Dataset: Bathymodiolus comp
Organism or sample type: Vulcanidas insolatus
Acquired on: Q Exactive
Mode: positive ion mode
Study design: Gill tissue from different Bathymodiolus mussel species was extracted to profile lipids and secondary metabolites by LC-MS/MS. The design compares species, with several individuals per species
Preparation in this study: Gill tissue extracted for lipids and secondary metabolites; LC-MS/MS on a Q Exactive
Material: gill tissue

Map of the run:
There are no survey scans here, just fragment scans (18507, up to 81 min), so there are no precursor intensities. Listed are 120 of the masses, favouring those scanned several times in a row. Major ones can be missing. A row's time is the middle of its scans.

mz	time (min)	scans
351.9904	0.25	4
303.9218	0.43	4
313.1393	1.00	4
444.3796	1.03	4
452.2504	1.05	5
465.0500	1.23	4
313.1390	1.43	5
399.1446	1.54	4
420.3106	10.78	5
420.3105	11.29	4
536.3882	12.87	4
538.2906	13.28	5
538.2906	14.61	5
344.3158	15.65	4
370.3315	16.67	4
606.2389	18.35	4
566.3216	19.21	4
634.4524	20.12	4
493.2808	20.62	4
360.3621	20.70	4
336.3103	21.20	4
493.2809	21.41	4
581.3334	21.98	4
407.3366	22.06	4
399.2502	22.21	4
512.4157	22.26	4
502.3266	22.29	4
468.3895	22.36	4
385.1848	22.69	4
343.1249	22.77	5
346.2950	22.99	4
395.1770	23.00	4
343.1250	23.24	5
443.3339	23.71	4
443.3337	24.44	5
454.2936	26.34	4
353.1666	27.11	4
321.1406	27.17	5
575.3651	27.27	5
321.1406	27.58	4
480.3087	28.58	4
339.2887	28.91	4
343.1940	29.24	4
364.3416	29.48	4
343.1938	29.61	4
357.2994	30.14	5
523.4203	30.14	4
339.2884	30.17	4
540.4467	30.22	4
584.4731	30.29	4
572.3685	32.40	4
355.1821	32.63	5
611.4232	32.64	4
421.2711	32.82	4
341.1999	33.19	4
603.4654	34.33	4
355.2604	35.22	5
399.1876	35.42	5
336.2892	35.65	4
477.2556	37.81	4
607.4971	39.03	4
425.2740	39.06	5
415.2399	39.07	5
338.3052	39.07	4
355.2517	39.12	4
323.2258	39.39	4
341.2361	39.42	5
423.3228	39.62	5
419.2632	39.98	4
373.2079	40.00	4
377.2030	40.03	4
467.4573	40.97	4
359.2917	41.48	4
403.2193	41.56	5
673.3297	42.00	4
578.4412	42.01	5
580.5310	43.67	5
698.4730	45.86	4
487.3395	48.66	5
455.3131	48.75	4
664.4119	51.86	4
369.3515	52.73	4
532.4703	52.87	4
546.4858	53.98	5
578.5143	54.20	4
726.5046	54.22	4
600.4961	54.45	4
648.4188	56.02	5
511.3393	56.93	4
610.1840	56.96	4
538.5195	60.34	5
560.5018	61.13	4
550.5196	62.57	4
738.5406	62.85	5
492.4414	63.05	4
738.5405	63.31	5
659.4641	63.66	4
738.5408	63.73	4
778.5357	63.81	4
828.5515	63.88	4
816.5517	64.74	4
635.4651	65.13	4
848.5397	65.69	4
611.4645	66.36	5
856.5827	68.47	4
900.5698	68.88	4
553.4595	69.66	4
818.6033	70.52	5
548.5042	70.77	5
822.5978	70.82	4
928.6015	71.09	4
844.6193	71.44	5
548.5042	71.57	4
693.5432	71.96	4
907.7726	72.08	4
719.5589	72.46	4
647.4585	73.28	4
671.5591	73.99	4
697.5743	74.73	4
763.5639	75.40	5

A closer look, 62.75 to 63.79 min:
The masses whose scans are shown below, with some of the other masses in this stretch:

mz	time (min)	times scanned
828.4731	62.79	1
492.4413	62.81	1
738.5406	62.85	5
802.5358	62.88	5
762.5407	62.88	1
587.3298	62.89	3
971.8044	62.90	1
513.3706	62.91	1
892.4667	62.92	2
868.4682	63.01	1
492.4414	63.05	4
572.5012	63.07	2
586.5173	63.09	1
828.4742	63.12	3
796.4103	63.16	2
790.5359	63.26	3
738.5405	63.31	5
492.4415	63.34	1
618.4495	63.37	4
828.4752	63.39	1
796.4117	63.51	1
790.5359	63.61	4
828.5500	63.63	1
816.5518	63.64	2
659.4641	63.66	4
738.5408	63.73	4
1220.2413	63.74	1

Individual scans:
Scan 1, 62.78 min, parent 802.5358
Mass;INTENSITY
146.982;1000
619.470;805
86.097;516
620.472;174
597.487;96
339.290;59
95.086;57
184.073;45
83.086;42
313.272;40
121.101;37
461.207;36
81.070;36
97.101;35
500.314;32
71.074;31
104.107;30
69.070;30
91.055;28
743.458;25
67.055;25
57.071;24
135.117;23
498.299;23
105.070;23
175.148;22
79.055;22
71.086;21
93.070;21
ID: Tentative composition C44H78NNaO8P+. Class: Glycerophospholipids.
Peak assignments:
  339.290 C21H39O3+
  146.982 C2H5NaO4P+
  95.086 C7H11+
  86.097 C5H12N+
  83.086 C6H11+

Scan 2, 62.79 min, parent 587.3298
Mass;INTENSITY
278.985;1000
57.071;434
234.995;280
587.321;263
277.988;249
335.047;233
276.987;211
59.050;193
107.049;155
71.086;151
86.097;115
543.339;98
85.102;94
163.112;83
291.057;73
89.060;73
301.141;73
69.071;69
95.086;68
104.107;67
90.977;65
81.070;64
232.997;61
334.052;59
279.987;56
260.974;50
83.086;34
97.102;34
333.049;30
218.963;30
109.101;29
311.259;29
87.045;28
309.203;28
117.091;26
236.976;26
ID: Small ions: 107.049 C7H7O+, 104.107 C5H14NO+, 95.086 C7H11+, 89.060 C4H9O2+, 86.097 C5H12N+, 85.102 C6H13+, 81.070 C6H9+, 71.086 C5H11+, 69.071 C5H9+, 59.050 C3H7O+.

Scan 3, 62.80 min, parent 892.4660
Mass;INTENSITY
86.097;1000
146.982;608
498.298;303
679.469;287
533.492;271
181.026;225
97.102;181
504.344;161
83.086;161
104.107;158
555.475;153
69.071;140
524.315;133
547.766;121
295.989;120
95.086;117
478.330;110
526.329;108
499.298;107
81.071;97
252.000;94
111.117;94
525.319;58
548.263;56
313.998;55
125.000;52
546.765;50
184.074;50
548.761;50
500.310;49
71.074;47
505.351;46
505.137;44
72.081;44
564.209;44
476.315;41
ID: Small ions: 111.117 C8H15+, 104.107 C5H14NO+, 97.102 C7H13+, 95.086 C7H11+, 86.097 C5H12N+, 83.086 C6H11+, 69.071 C5H9+.

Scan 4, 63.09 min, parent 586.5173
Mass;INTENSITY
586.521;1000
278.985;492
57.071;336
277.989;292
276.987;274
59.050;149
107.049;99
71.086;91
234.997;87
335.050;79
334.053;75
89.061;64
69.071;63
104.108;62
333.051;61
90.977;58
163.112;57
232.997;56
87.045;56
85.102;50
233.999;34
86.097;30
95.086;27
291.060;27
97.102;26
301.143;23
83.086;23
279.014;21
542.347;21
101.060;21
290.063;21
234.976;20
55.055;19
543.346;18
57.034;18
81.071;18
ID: Small ions: 163.112 C11H15O+, 107.049 C7H7O+, 95.086 C7H11+, 89.061 C4H9O2+, 86.097 C5H12N+, 85.102 C6H13+, 71.086 C5H11+, 59.050 C3H7O+.

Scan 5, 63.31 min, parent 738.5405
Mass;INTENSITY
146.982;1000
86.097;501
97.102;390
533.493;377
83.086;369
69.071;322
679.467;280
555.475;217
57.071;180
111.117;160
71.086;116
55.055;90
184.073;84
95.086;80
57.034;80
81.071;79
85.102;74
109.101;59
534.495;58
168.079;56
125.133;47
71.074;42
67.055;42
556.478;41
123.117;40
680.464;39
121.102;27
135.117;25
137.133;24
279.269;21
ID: C40H78NNaO7P+; most likely C40H78NO7P as [M+Na]+. No structure assigned. Class: Glycerophospholipids.
Peak assignments:
  555.475 C35H64NaO3+
  146.982 C2H5NaO4P+
  125.133 C9H17+
  111.117 C8H15+
  109.101 C8H13+
  97.102 C7H13+
  95.086 C7H11+
  86.097 C5H12N+
  85.102 C6H13+
  83.086 C6H11+
  81.071 C6H9+
  71.086 C5H11+
  69.071 C5H9+
  67.055 C5H7+
  57.071 C4H9+
  57.034 C3H5O+
  55.055 C4H7+

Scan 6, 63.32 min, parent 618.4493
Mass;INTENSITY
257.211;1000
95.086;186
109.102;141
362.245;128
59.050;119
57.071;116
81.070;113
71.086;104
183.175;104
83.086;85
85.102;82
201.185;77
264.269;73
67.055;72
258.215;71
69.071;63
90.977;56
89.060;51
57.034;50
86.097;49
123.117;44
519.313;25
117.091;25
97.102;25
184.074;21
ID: Ion formula C33H65NO7P+; adduct and structure open. Class: Glycerophospholipids.
Peak assignments:
  264.269 C18H34N+
  257.211 C15H29O3+
  201.185 C12H25O2+
  183.175 C12H23O+
  123.117 C9H15+
  109.102 C8H13+
  95.086 C7H11+
  86.097 C5H12N+
  85.102 C6H13+
  83.086 C6H11+
  81.070 C6H9+
  71.086 C5H11+
  69.071 C5H9+
  67.055 C5H7+
  59.050 C3H7O+
  57.071 C4H9+
  57.034 C3H5O+

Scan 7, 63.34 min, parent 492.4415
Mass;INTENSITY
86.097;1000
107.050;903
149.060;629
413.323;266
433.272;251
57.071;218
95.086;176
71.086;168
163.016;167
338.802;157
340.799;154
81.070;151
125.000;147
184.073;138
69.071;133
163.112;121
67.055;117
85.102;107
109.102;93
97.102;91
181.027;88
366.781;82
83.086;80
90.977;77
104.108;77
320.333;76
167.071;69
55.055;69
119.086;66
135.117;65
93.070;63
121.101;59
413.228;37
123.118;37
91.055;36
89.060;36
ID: Ion formula C31H58NO3+; adduct and structure open. Class: Fatty Acyls.
Peak assignments:
  320.333 C22H42N+
  167.071 C9H11O3+
  163.112 C11H15O+
  149.060 C9H9O2+
  135.117 C10H15+
  121.101 C9H13+
  119.086 C9H11+
  109.102 C8H13+
  107.050 C7H7O+
  97.102 C7H13+
  95.086 C7H11+
  93.070 C7H9+
  85.102 C6H13+
  83.086 C6H11+
  81.070 C6H9+
  71.086 C5H11+
  69.071 C5H9+
  67.055 C5H7+
  57.071 C4H9+
  55.055 C4H7+

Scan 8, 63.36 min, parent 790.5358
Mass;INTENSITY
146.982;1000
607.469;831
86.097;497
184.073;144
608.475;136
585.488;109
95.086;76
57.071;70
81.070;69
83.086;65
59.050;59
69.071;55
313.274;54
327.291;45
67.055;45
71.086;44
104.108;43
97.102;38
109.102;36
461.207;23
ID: C43H78NNaO8P+; most likely C43H78NO8P as [M+Na]+. No structure assigned. Class: Glycerophospholipids.
Peak assignments:
  327.291 C20H39O3+
  313.274 C19H37O3+
  146.982 C2H5NaO4P+
  104.108 C5H14NO+
  95.086 C7H11+
  86.097 C5H12N+
  83.086 C6H11+
  81.070 C6H9+
  71.086 C5H11+
  69.071 C5H9+
  67.055 C5H7+
  59.050 C3H7O+
  57.071 C4H9+

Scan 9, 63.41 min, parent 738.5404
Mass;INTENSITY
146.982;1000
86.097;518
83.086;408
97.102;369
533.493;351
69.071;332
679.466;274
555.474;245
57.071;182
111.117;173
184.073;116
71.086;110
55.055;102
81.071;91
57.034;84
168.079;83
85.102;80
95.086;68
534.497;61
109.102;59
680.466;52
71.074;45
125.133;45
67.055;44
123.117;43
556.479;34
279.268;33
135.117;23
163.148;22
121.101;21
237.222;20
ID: C40H78NNaO7P+; most likely C40H78NO7P as [M+Na]+. No structure assigned. Class: Glycerophospholipids.
Peak assignments:
  680.466 C36H68NNaO7P+
  146.982 C2H5NaO4P+
  125.133 C9H17+
  123.117 C9H15+
  111.117 C8H15+
  109.102 C8H13+
  97.102 C7H13+
  95.086 C7H11+
  86.097 C5H12N+
  85.102 C6H13+
  83.086 C6H11+
  81.071 C6H9+
  71.086 C5H11+
  69.071 C5H9+
  67.055 C5H7+
  57.071 C4H9+
  57.034 C3H5O+
  55.055 C4H7+

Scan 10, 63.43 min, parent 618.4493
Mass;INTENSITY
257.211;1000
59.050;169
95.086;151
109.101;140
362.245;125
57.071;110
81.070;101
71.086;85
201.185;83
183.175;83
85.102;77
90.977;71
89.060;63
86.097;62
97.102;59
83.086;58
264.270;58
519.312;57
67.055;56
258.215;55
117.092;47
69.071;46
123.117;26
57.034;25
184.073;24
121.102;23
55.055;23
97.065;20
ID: Ion formula C33H65NO7P+; adduct and structure open. Class: Glycerophospholipids.
Peak assignments:
  264.270 C18H34N+
  257.211 C15H29O3+
  201.185 C12H25O2+
  183.175 C12H23O+
  117.092 C6H13O2+
  109.101 C8H13+
  97.102 C7H13+
  95.086 C7H11+
  86.097 C5H12N+
  85.102 C6H13+
  83.086 C6H11+
  81.070 C6H9+
  71.086 C5H11+
  69.071 C5H9+
  67.055 C5H7+
  59.050 C3H7O+
  57.071 C4H9+

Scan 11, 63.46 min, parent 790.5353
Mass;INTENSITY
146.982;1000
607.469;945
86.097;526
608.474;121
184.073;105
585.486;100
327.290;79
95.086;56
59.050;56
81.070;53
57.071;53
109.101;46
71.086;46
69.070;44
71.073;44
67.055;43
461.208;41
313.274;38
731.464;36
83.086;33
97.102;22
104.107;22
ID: C43H78NNaO8P+; most likely C43H78NO8P as [M+Na]+. No structure assigned. Class: Glycerophospholipids.
Peak assignments:
  607.469 C38H64NaO4+
  585.486 C36H66NaO4+
  461.208 C23H35NaO6P+
  327.290 C20H39O3+
  146.982 C2H5NaO4P+
  109.101 C8H13+
  95.086 C7H11+
  86.097 C5H12N+
  81.070 C6H9+
  71.086 C5H11+
  69.070 C5H9+
  67.055 C5H7+
  59.050 C3H7O+
  57.071 C4H9+

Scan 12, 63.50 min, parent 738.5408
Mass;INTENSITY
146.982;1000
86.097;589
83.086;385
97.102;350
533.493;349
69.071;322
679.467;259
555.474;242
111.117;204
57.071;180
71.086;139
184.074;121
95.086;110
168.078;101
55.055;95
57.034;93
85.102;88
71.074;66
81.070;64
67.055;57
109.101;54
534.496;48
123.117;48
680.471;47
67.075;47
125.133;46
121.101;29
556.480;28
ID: C40H78NNaO7P+; most likely C40H78NO7P as [M+Na]+. No structure assigned. Class: Glycerophospholipids.
Peak assignments:
  679.467 C37H69NaO7P+
  146.982 C2H5NaO4P+
  125.133 C9H17+
  123.117 C9H15+
  111.117 C8H15+
  109.101 C8H13+
  97.102 C7H13+
  95.086 C7H11+
  86.097 C5H12N+
  85.102 C6H13+
  83.086 C6H11+
  81.070 C6H9+
  71.086 C5H11+
  69.071 C5H9+
  67.055 C5H7+
  57.071 C4H9+
  57.034 C3H5O+
  55.055 C4H7+

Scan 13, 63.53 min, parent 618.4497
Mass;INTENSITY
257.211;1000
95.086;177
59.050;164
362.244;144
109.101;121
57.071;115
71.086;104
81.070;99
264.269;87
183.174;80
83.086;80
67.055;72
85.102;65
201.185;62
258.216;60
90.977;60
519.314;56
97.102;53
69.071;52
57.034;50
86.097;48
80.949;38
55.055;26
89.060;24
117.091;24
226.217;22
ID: Ion formula C33H65NO7P+; adduct and structure open. Class: Glycerophospholipids.
Peak assignments:
  264.269 C18H34N+
  257.211 C15H29O3+
  201.185 C12H25O2+
  183.174 C12H23O+
  109.101 C8H13+
  97.102 C7H13+
  95.086 C7H11+
  86.097 C5H12N+
  85.102 C6H13+
  83.086 C6H11+
  81.070 C6H9+
  71.086 C5H11+
  69.071 C5H9+
  67.055 C5H7+
  59.050 C3H7O+
  57.071 C4H9+
  57.034 C3H5O+

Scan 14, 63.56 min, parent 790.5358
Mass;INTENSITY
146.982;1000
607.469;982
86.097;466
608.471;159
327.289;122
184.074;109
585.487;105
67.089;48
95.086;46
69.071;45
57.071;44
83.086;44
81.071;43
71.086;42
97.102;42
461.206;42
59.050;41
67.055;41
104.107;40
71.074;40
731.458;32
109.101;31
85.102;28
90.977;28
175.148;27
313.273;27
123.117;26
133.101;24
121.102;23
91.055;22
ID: C43H78NNaO8P+; most likely C43H78NO8P as [M+Na]+. No structure assigned. Class: Glycerophospholipids.
Peak assignments:
  607.469 C38H64NaO4+
  585.487 C36H66NaO4+
  461.206 C23H35NaO6P+
  146.982 C2H5NaO4P+
  104.107 C5H14NO+
  97.102 C7H13+
  95.086 C7H11+
  86.097 C5H12N+
  83.086 C6H11+
  81.071 C6H9+
  71.086 C5H11+
  69.071 C5H9+
  67.055 C5H7+
  59.050 C3H7O+
  57.071 C4H9+

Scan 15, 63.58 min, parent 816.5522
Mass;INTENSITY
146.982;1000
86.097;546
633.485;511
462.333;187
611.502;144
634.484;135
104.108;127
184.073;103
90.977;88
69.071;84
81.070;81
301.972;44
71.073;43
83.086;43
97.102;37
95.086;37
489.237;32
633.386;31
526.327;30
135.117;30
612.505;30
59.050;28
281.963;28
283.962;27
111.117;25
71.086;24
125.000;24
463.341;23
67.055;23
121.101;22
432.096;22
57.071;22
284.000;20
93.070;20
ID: C45H80NNaO8P+; most likely C45H80NO8P as [M+Na]+. No structure assigned. Class: Glycerophospholipids.
Peak assignments:
  633.485 C33H71NaO7P+
  462.333 C22H50NNaO5P+
  146.982 C2H5NaO4P+
  104.108 C5H14NO+
  86.097 C5H12N+
  83.086 C6H11+
  81.070 C6H9+
  69.071 C5H9+

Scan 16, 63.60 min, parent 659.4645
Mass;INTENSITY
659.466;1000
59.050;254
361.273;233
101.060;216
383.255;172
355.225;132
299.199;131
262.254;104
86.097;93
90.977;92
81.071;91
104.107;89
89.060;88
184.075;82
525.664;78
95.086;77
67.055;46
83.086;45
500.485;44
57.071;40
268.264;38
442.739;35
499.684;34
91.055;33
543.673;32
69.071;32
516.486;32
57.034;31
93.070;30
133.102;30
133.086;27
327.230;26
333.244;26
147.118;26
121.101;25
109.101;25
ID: Small ions: 147.118 C11H15+, 133.102 C10H13+, 133.086 C6H13O3+, 121.101 C9H13+, 109.101 C8H13+, 104.107 C5H14NO+, 101.060 C5H9O2+, 95.086 C7H11+, 93.070 C7H9+, 91.055 C7H7+, 89.060 C4H9O2+, 86.097 C5H12N+, 83.086 C6H11+, 81.071 C6H9+, 69.071 C5H9+.

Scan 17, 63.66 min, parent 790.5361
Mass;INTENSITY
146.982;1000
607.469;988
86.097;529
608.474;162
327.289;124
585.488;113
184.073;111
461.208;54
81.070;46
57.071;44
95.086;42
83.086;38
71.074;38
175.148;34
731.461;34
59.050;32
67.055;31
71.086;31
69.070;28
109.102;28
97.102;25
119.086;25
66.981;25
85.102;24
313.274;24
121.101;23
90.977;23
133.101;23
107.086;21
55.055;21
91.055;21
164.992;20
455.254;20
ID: C43H78NNaO8P+; most likely C43H78NO8P as [M+Na]+. No structure assigned. Class: Glycerophospholipids.
Peak assignments:
  461.208 C23H35NaO6P+
  146.982 C2H5NaO4P+
  95.086 C7H11+
  86.097 C5H12N+
  81.070 C6H9+
  57.071 C4H9+

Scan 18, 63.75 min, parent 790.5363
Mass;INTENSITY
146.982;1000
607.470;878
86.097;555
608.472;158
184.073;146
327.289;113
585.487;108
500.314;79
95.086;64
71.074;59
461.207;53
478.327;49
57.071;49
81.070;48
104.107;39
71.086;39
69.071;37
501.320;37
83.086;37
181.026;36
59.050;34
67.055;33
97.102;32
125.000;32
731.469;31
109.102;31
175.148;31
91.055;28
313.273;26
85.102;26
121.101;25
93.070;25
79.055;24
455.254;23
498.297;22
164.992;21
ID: C43H78NNaO8P+; most likely C43H78NO8P as [M+Na]+. No structure assigned. Class: Glycerophospholipids.
Peak assignments:
  585.487 C36H66NaO4+
  478.327 C22H50NNaO6P+
  461.207 C23H35NaO6P+
  327.289 C20H39O3+
  146.982 C2H5NaO4P+
  95.086 C7H11+
  86.097 C5H12N+
  81.070 C6H9+
  57.071 C4H9+

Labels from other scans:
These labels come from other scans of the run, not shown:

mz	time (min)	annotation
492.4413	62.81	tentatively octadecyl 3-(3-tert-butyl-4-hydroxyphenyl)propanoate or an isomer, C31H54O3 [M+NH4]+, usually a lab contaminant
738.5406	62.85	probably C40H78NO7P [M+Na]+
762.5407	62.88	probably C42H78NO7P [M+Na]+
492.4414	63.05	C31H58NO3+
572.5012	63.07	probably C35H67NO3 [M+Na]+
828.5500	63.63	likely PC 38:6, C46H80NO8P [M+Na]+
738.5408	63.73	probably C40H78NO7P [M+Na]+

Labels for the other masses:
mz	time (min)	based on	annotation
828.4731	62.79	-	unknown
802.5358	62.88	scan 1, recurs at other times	tentatively C44H78NNaO8P+ (perhaps background, or a peak's tail)
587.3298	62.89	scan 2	unknown
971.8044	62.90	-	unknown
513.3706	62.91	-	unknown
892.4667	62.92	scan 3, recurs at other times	unknown (perhaps background, or a peak's tail)
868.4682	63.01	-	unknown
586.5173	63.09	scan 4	unknown
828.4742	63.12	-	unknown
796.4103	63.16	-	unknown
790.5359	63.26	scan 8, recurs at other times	probably C43H78NO8P [M+Na]+ (perhaps background, or a peak's tail)
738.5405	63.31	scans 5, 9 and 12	probably C40H78NO7P [M+Na]+
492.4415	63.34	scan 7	C31H58NO3+
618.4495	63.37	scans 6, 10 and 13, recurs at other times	C33H65NO7P+ (perhaps background, or a peak's tail)
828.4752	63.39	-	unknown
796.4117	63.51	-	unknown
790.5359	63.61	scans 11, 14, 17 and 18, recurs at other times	probably C43H78NO8P [M+Na]+ (perhaps background, or a peak's tail)
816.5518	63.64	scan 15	probably C45H80NO8P [M+Na]+
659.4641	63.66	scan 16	unknown
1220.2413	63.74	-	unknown